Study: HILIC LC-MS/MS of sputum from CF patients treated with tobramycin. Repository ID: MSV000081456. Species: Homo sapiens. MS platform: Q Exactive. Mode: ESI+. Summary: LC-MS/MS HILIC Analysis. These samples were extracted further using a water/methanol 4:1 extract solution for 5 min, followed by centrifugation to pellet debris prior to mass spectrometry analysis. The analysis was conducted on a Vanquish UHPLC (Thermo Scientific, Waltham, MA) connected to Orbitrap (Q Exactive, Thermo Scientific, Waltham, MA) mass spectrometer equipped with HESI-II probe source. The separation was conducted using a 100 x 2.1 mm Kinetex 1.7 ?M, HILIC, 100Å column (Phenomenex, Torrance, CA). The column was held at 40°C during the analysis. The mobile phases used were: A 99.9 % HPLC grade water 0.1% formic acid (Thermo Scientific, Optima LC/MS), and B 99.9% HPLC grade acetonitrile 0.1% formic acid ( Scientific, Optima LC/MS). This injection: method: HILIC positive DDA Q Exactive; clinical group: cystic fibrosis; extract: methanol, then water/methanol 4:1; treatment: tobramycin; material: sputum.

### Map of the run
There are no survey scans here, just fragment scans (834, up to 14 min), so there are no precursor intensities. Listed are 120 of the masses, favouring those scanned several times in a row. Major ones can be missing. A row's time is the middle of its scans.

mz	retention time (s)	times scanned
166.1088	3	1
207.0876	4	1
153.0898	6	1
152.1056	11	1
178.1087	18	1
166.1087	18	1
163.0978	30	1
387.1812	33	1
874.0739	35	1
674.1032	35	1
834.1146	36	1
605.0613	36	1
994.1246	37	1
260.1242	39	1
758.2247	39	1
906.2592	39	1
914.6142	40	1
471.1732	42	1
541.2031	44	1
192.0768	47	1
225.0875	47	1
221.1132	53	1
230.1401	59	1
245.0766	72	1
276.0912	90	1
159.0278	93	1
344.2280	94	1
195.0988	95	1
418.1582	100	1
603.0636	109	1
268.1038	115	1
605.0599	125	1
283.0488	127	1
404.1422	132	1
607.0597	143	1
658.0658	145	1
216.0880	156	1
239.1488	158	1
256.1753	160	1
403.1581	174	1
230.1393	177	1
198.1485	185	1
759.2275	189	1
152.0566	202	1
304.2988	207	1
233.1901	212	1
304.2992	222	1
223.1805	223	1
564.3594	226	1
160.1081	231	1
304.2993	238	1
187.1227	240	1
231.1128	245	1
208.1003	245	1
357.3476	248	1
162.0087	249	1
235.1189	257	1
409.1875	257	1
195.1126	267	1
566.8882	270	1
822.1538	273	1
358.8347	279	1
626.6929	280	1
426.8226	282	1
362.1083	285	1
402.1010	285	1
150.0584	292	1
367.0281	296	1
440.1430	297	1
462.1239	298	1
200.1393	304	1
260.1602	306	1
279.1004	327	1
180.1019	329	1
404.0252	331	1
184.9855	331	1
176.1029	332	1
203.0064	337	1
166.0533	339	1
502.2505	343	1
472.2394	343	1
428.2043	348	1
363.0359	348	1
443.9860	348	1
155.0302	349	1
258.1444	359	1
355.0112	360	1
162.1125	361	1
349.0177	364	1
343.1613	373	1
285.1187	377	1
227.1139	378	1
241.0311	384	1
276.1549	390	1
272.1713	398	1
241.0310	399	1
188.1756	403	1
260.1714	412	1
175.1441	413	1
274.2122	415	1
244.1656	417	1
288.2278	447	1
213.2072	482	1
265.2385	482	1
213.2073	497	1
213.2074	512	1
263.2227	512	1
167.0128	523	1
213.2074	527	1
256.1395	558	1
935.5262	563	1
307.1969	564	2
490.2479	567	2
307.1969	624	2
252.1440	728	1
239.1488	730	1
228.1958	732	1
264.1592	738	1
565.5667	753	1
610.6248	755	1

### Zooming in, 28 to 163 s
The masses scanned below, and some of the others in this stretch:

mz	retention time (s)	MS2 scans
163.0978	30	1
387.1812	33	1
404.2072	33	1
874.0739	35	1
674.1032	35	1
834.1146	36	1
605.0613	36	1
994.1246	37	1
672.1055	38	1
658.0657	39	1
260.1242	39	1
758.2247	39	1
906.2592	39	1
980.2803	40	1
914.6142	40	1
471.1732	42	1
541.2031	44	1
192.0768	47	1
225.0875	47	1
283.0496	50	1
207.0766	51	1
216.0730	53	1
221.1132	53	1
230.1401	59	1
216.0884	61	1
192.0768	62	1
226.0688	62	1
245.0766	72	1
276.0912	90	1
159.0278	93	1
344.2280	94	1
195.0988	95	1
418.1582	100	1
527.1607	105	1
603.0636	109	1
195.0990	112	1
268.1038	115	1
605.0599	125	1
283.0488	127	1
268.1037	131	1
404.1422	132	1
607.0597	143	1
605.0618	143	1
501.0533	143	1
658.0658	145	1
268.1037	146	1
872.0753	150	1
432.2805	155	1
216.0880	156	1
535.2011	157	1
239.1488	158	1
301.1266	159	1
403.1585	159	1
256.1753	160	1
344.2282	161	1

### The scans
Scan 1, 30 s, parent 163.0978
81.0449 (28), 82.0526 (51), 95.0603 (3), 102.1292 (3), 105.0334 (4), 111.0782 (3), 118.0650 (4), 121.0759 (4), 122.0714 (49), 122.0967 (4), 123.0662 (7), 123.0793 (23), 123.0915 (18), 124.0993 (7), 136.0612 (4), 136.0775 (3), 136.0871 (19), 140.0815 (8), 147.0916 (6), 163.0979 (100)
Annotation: Composition C8H11N4+; not identified further.
Assigned peaks:
- 81.0449 = C4H5N2+
- 95.0603 = C5H7N2+
- 121.0759 = C7H9N2+
- 122.0714 = C6H8N3+
- 123.0662 = C5H7N4+
- 123.0793 = C6H9N3+•
- 123.0915 = C7H11N2+
- 136.0871 = C7H10N3+
- 163.0979 = C8H11N4+ (precursor)

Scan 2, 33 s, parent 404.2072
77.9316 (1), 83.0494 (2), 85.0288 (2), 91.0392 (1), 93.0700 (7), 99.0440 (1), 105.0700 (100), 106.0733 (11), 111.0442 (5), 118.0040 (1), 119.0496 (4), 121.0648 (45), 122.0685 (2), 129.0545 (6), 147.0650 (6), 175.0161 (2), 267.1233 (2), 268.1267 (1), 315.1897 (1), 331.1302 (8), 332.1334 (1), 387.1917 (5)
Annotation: Likely formula C22H26O6 ([M+NH4]+, ion C22H30NO6+).
Assigned peaks:
- 93.0700 = C7H9+
- 105.0700 = C8H9+
- 111.0442 = C6H7O2+
- 119.0496 = C8H7O+
- 121.0648 = C8H9O+
- 129.0545 = C6H9O3+
- 147.0650 = C6H11O4+
Structure candidates for C22H26O6 [M+NH4]+, most likely first:
- Cc1ccc(C2OC3COC(c4ccc(C)cc4)OC3C(C(O)CO)O2)cc1 (0.47)
- Cc1ccc(C2OCC(C(O)C(O)C3COC(c4ccc(C)cc4)O3)O2)cc1 (0.09)
- Cc1ccccc1C1OC2COC(c3ccccc3C)OC2C(C(O)CO)O1 (0.04)
- Cc1ccc(C2OCC(C3OC(c4ccc(C)cc4)OC3C(O)CO)O2)cc1 (0.03)
- something else (0.37)

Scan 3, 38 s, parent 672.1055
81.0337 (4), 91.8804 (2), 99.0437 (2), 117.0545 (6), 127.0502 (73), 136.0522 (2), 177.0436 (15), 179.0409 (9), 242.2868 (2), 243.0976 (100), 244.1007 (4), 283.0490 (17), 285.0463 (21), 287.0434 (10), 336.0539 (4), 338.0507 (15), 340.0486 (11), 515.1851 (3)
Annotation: Low-mass fragments fit 127.0502 C5H7N2O2+, 117.0545 C5H9O3+. Tentative formulas, best first: C34H21F3N3O7S+, score 0.21.

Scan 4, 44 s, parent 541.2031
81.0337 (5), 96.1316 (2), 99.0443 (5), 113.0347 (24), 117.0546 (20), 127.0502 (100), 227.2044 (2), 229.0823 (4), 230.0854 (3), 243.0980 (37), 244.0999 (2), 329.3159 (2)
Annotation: Tentative formulas, best first: C24H33N2O12+, score 0.66. Assuming C24H33N2O12+: fragments: 243.0980 C10H15N2O5+, 229.0823 C9H13N2O5+, 127.0502 C5H7N2O2+, 117.0546 C5H9O3+, 113.0347 C4H5N2O2+, 99.0443 C5H7O2+, 81.0337 C5H5O+.

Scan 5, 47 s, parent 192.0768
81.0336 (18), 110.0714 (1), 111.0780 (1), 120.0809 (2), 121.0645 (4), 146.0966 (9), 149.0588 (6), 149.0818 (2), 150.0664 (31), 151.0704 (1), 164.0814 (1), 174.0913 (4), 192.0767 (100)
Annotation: Likely formula C9H9N3O2 ([M+H]+, ion C9H10N3O2+).
Assigned peaks:
- 81.0336 = C5H5O+
- 120.0809 = C8H10N+
- 121.0645 = C8H9O+
- 150.0664 = C7H8N3O+
- 164.0814 = C8H10N3O+
- 192.0767 = C9H10N3O2+ (precursor)
Structure candidates for C9H9N3O2 [M+H]+, most likely first:
- CC(=O)Cc1cnc2cc[nH]c(=O)n12 (in silico) (0.14)
- N-(2-oxo-1,3-dihydrobenzimidazol-5-yl)acetamide, CC(=O)Nc1ccc2[nH]c(=O)[nH]c2c1 (0.03)
- something else (0.83)

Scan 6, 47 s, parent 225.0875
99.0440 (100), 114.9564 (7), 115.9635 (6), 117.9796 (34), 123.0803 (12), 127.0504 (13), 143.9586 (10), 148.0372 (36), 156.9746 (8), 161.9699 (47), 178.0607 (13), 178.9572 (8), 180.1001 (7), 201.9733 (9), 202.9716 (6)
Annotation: Best ion formula, uncertain: C10H13N2O4+. This ion alone may not settle the call.

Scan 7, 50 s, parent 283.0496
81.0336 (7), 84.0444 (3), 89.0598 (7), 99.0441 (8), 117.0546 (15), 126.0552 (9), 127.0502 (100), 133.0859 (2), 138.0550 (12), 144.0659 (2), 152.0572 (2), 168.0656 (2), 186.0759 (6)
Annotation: The ion is best explained as C10H11N4O4S+.
Assigned peaks:
- 81.0336 = C5H5O+
- 99.0441 = C5H7O2+
- 126.0552 = C6H8NO2+
- 127.0502 = C5H7N2O2+
- 138.0550 = C7H8NO2+

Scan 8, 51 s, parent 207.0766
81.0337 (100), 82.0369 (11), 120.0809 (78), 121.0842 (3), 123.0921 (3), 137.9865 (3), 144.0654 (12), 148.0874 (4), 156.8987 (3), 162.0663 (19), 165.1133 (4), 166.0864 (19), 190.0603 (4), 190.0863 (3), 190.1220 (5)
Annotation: Best ion formula, uncertain: C10H11N2O3+.
Assigned peaks:
- 81.0337 = C5H5O+
- 120.0809 = C8H10N+
Structure candidates, most likely first:
- 1-(furan-2-ylmethyl)-5-methylpyrimidine-2,4-dione, Cc1cn(Cc2ccco2)c(=O)[nH]c1=O as [M+H]+ (0.08)
- Stavudine, Cc1cn(C2C=CC(CO)O2)c(=O)nc1O as [M+H-H2O]+ (0.03)
- something else (0.89)

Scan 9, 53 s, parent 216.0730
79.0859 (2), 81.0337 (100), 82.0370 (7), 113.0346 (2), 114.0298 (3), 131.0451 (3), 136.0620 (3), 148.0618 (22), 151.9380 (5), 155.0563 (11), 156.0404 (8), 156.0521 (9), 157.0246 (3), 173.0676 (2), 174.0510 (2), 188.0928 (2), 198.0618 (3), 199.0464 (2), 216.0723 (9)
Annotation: Level 4: C6H9N5O4 | [M+H]+.
Assigned peaks:
- 155.0563 = C5H7N4O2+
- 156.0404 = C5H6N3O3+
- 216.0723 = C6H10N5O4+ (precursor)

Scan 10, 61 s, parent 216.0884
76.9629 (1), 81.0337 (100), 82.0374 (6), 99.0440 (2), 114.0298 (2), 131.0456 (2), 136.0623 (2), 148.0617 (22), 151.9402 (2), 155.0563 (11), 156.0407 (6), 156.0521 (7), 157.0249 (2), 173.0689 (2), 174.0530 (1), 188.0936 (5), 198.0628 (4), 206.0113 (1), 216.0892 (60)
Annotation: [M+H]+ of kinetin (C10H9N5O); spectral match. c1coc(CNc2[nH]cnc3ncnc2-3)c1.
Assigned peaks:
- 81.0337 = C5H5O+ from *Cc1ccco1
- 136.0623 = C5H6N5+ protonated adenine
- 148.0617 = C6H6N5+ from *CNc1[nH]cnc2ncnc1-2
- 188.0936 = C9H10N5+
- 216.0892 = C10H10N5O+ (precursor)

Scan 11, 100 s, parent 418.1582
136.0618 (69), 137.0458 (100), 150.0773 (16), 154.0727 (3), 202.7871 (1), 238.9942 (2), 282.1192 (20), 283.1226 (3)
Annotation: Low-mass fragments fit 150.0773 C6H8N5+, 137.0458 C5H5N4O+, 136.0618 C5H6N5+. Tentative formulas, best first: C16H28N5O4S2+, score 0.12.

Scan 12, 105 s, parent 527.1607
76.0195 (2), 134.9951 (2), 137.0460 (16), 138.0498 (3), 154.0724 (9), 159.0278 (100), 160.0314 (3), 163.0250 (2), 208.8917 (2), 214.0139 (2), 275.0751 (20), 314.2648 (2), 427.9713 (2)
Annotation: Composition C20H24N8NaO8+; not identified further.
Assigned peaks:
- 137.0460 = C5H5N4O+
- 154.0724 = C5H8N5O+

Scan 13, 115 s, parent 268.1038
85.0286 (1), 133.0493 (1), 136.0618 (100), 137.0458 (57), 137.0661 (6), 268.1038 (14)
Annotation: Composition C10H14N5O4+; not identified further. Likely class: Purine nucleosides.
Assigned peaks:
- 136.0618 = C5H6N5+
- 137.0458 = C5H5N4O+
- 268.1038 = C10H14N5O4+ (precursor)

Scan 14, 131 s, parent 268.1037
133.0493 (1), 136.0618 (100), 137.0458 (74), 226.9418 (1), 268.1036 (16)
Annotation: [M+H]+ of C10H13N5O4; a weak lead is Adenosine, Nc1ncnc2c1ncn2C1OC(CO)C(O)C1O or something close to it.
Assigned peaks:
- 136.0618 = C5H6N5+
- 137.0458 = C5H5N4O+
- 268.1036 = C10H14N5O4+ (precursor)
Structure candidates for C10H13N5O4 [M+H]+, most likely first:
- Adenosine, Nc1ncnc2c1ncn2C1OC(CO)C(O)C1O (0.41)
- 2-(6-aminopurin-9-yl)-5-methoxyoxolane-3,4-diol, COC1OC(n2cnc3c(N)ncnc32)C(O)C1O (0.16)
- 2-(hydroxymethyl)-5-(2-imino-1H-purin-9-yl)oxolane-3,4-diol, N=c1nc2c(c[nH]1)ncn2C1OC(CO)C(O)C1O (0.04)
- something else (0.39)

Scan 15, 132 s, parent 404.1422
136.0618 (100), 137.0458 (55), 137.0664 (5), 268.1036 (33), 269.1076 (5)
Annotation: Low-mass fragments fit 137.0458 C5H5N4O+, 136.0618 C5H6N5+. Tentative formulas, best first: C15H26N5O4S2+, score 0.27; C15H18N9O5+, score 0.14.

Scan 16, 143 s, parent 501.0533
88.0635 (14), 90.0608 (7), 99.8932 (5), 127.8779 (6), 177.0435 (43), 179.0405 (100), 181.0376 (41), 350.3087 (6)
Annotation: Unassigned.

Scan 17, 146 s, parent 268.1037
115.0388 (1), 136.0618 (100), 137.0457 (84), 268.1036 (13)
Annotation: Likely Adenosine, Nc1ncnc2c1ncn2C1OC(CO)C(O)C1O or a close isomer (C10H13N5O4, [M+H]+).
Assigned peaks:
- 136.0618 = C5H6N5+
- 137.0457 = C5H5N4O+
- 268.1036 = C10H14N5O4+ (precursor)
Structure candidates for C10H13N5O4 [M+H]+, most likely first:
- Adenosine, Nc1ncnc2c1ncn2C1OC(CO)C(O)C1O (0.48)
- 2-(6-aminopurin-9-yl)oxane-3,4,5-triol, Nc1ncnc2c1ncn2C1OCC(O)C(O)C1O (0.05)
- 2-(hydroxymethyl)-5-(2-imino-1H-purin-9-yl)oxolane-3,4-diol, N=c1nc2c(c[nH]1)ncn2C1OC(CO)C(O)C1O (0.05)
- 2-(6-aminopurin-9-yl)-5-methoxyoxolane-3,4-diol, COC1OC(n2cnc3c(N)ncnc32)C(O)C1O (0.03)
- something else (0.39)

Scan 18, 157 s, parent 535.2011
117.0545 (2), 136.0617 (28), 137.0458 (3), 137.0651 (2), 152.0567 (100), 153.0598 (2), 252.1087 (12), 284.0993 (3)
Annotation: Best ion formula, uncertain: C20H27N10O8+. This ion alone may not settle the call.
Assigned peaks:
- 136.0617 = C5H6N5+
- 152.0567 = C5H6N5O+
- 252.1087 = C10H14N5O3+

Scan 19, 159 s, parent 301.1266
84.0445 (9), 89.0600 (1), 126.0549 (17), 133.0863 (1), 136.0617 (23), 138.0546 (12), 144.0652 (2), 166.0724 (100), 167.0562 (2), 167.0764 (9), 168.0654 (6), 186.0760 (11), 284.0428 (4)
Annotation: Low-mass fragments fit 168.0654 C8H10NO3+, 166.0724 C6H8N5O+, 138.0546 C7H8NO2+, 136.0617 C5H6N5+, 126.0549 C6H8NO2+, 84.0445 C4H6NO+.

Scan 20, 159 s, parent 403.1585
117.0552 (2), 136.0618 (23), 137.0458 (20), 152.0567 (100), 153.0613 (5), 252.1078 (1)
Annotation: Low-mass fragments fit 137.0458 C5H5N4O+, 136.0618 C5H6N5+.

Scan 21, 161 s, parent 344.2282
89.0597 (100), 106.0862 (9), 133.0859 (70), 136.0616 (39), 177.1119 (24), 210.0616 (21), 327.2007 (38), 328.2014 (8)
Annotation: Tentatively heptaethylene glycol, OCCOCCOCCOCCOCCOCCOCCO (C14H30O8, [M+NH4]+).
Assigned peaks:
- 89.0597 = C4H9O2+
- 133.0859 = C6H13O3+
- 177.1119 = C8H17O4+
- 327.2007 = C14H31O8+
Structure candidates for C14H30O8 [M+NH4]+, most likely first:
- heptaethylene glycol, OCCOCCOCCOCCOCCOCCOCCO (0.64)
- something else (0.36)

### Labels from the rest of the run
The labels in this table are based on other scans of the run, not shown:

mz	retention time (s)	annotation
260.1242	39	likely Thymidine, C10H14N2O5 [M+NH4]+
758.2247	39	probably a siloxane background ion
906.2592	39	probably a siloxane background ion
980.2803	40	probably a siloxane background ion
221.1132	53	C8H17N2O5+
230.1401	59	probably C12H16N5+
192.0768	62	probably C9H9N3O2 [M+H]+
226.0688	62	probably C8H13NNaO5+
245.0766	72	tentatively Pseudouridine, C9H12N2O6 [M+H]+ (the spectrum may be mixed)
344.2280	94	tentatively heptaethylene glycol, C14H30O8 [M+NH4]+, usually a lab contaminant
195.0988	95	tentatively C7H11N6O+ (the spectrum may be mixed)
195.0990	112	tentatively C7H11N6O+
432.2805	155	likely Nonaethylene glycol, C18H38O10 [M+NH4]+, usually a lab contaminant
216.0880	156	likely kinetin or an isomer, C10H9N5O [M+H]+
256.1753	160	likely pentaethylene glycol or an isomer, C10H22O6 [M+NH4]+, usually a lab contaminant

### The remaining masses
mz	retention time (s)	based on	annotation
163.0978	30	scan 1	C8H11N4+
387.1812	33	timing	probably [M+H]+ of the molecule that gives 404.2072 (C22H26O6)
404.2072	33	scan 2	probably C22H26O6 [M+NH4]+
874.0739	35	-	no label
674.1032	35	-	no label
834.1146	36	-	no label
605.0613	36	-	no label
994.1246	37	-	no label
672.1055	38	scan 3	no label
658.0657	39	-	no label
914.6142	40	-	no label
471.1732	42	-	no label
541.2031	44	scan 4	no label
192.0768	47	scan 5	probably C9H9N3O2 [M+H]+
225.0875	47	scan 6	tentatively C10H13N2O4+
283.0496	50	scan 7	C10H11N4O4S+
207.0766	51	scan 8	tentatively C10H11N2O3+
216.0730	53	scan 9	probably C6H9N5O4 [M+H]+
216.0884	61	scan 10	putatively kinetin, C10H9N5O [M+H]+
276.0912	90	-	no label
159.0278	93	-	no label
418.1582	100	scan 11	no label
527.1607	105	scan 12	C20H24N8NaO8+
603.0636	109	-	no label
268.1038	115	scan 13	C10H14N5O4+
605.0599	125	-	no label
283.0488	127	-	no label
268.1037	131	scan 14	tentatively Adenosine or an isomer, C10H13N5O4 [M+H]+
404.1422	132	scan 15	no label
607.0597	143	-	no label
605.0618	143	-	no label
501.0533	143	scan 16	no label
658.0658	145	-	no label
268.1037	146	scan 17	likely Adenosine or an isomer, C10H13N5O4 [M+H]+
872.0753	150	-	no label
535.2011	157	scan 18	tentatively C20H27N10O8+
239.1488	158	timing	probably [M+H]+ of the molecule that gives 256.1753 (likely pentaethylene glycol or an isomer), usually a lab contaminant
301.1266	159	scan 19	no label
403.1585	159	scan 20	no label
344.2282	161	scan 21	tentatively heptaethylene glycol, C14H30O8 [M+NH4]+, usually a lab contaminant

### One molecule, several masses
- At 33 s, 2 masses probably come from one molecule, C22H26O6: 404.2072 [M+NH4]+ and 387.1812 [M+H]+.
- At 160 s, 2 masses probably come from one molecule, likely pentaethylene glycol or an isomer (C10H22O6), usually a lab contaminant: 256.1753 [M+NH4]+ and 239.1488 [M+H]+.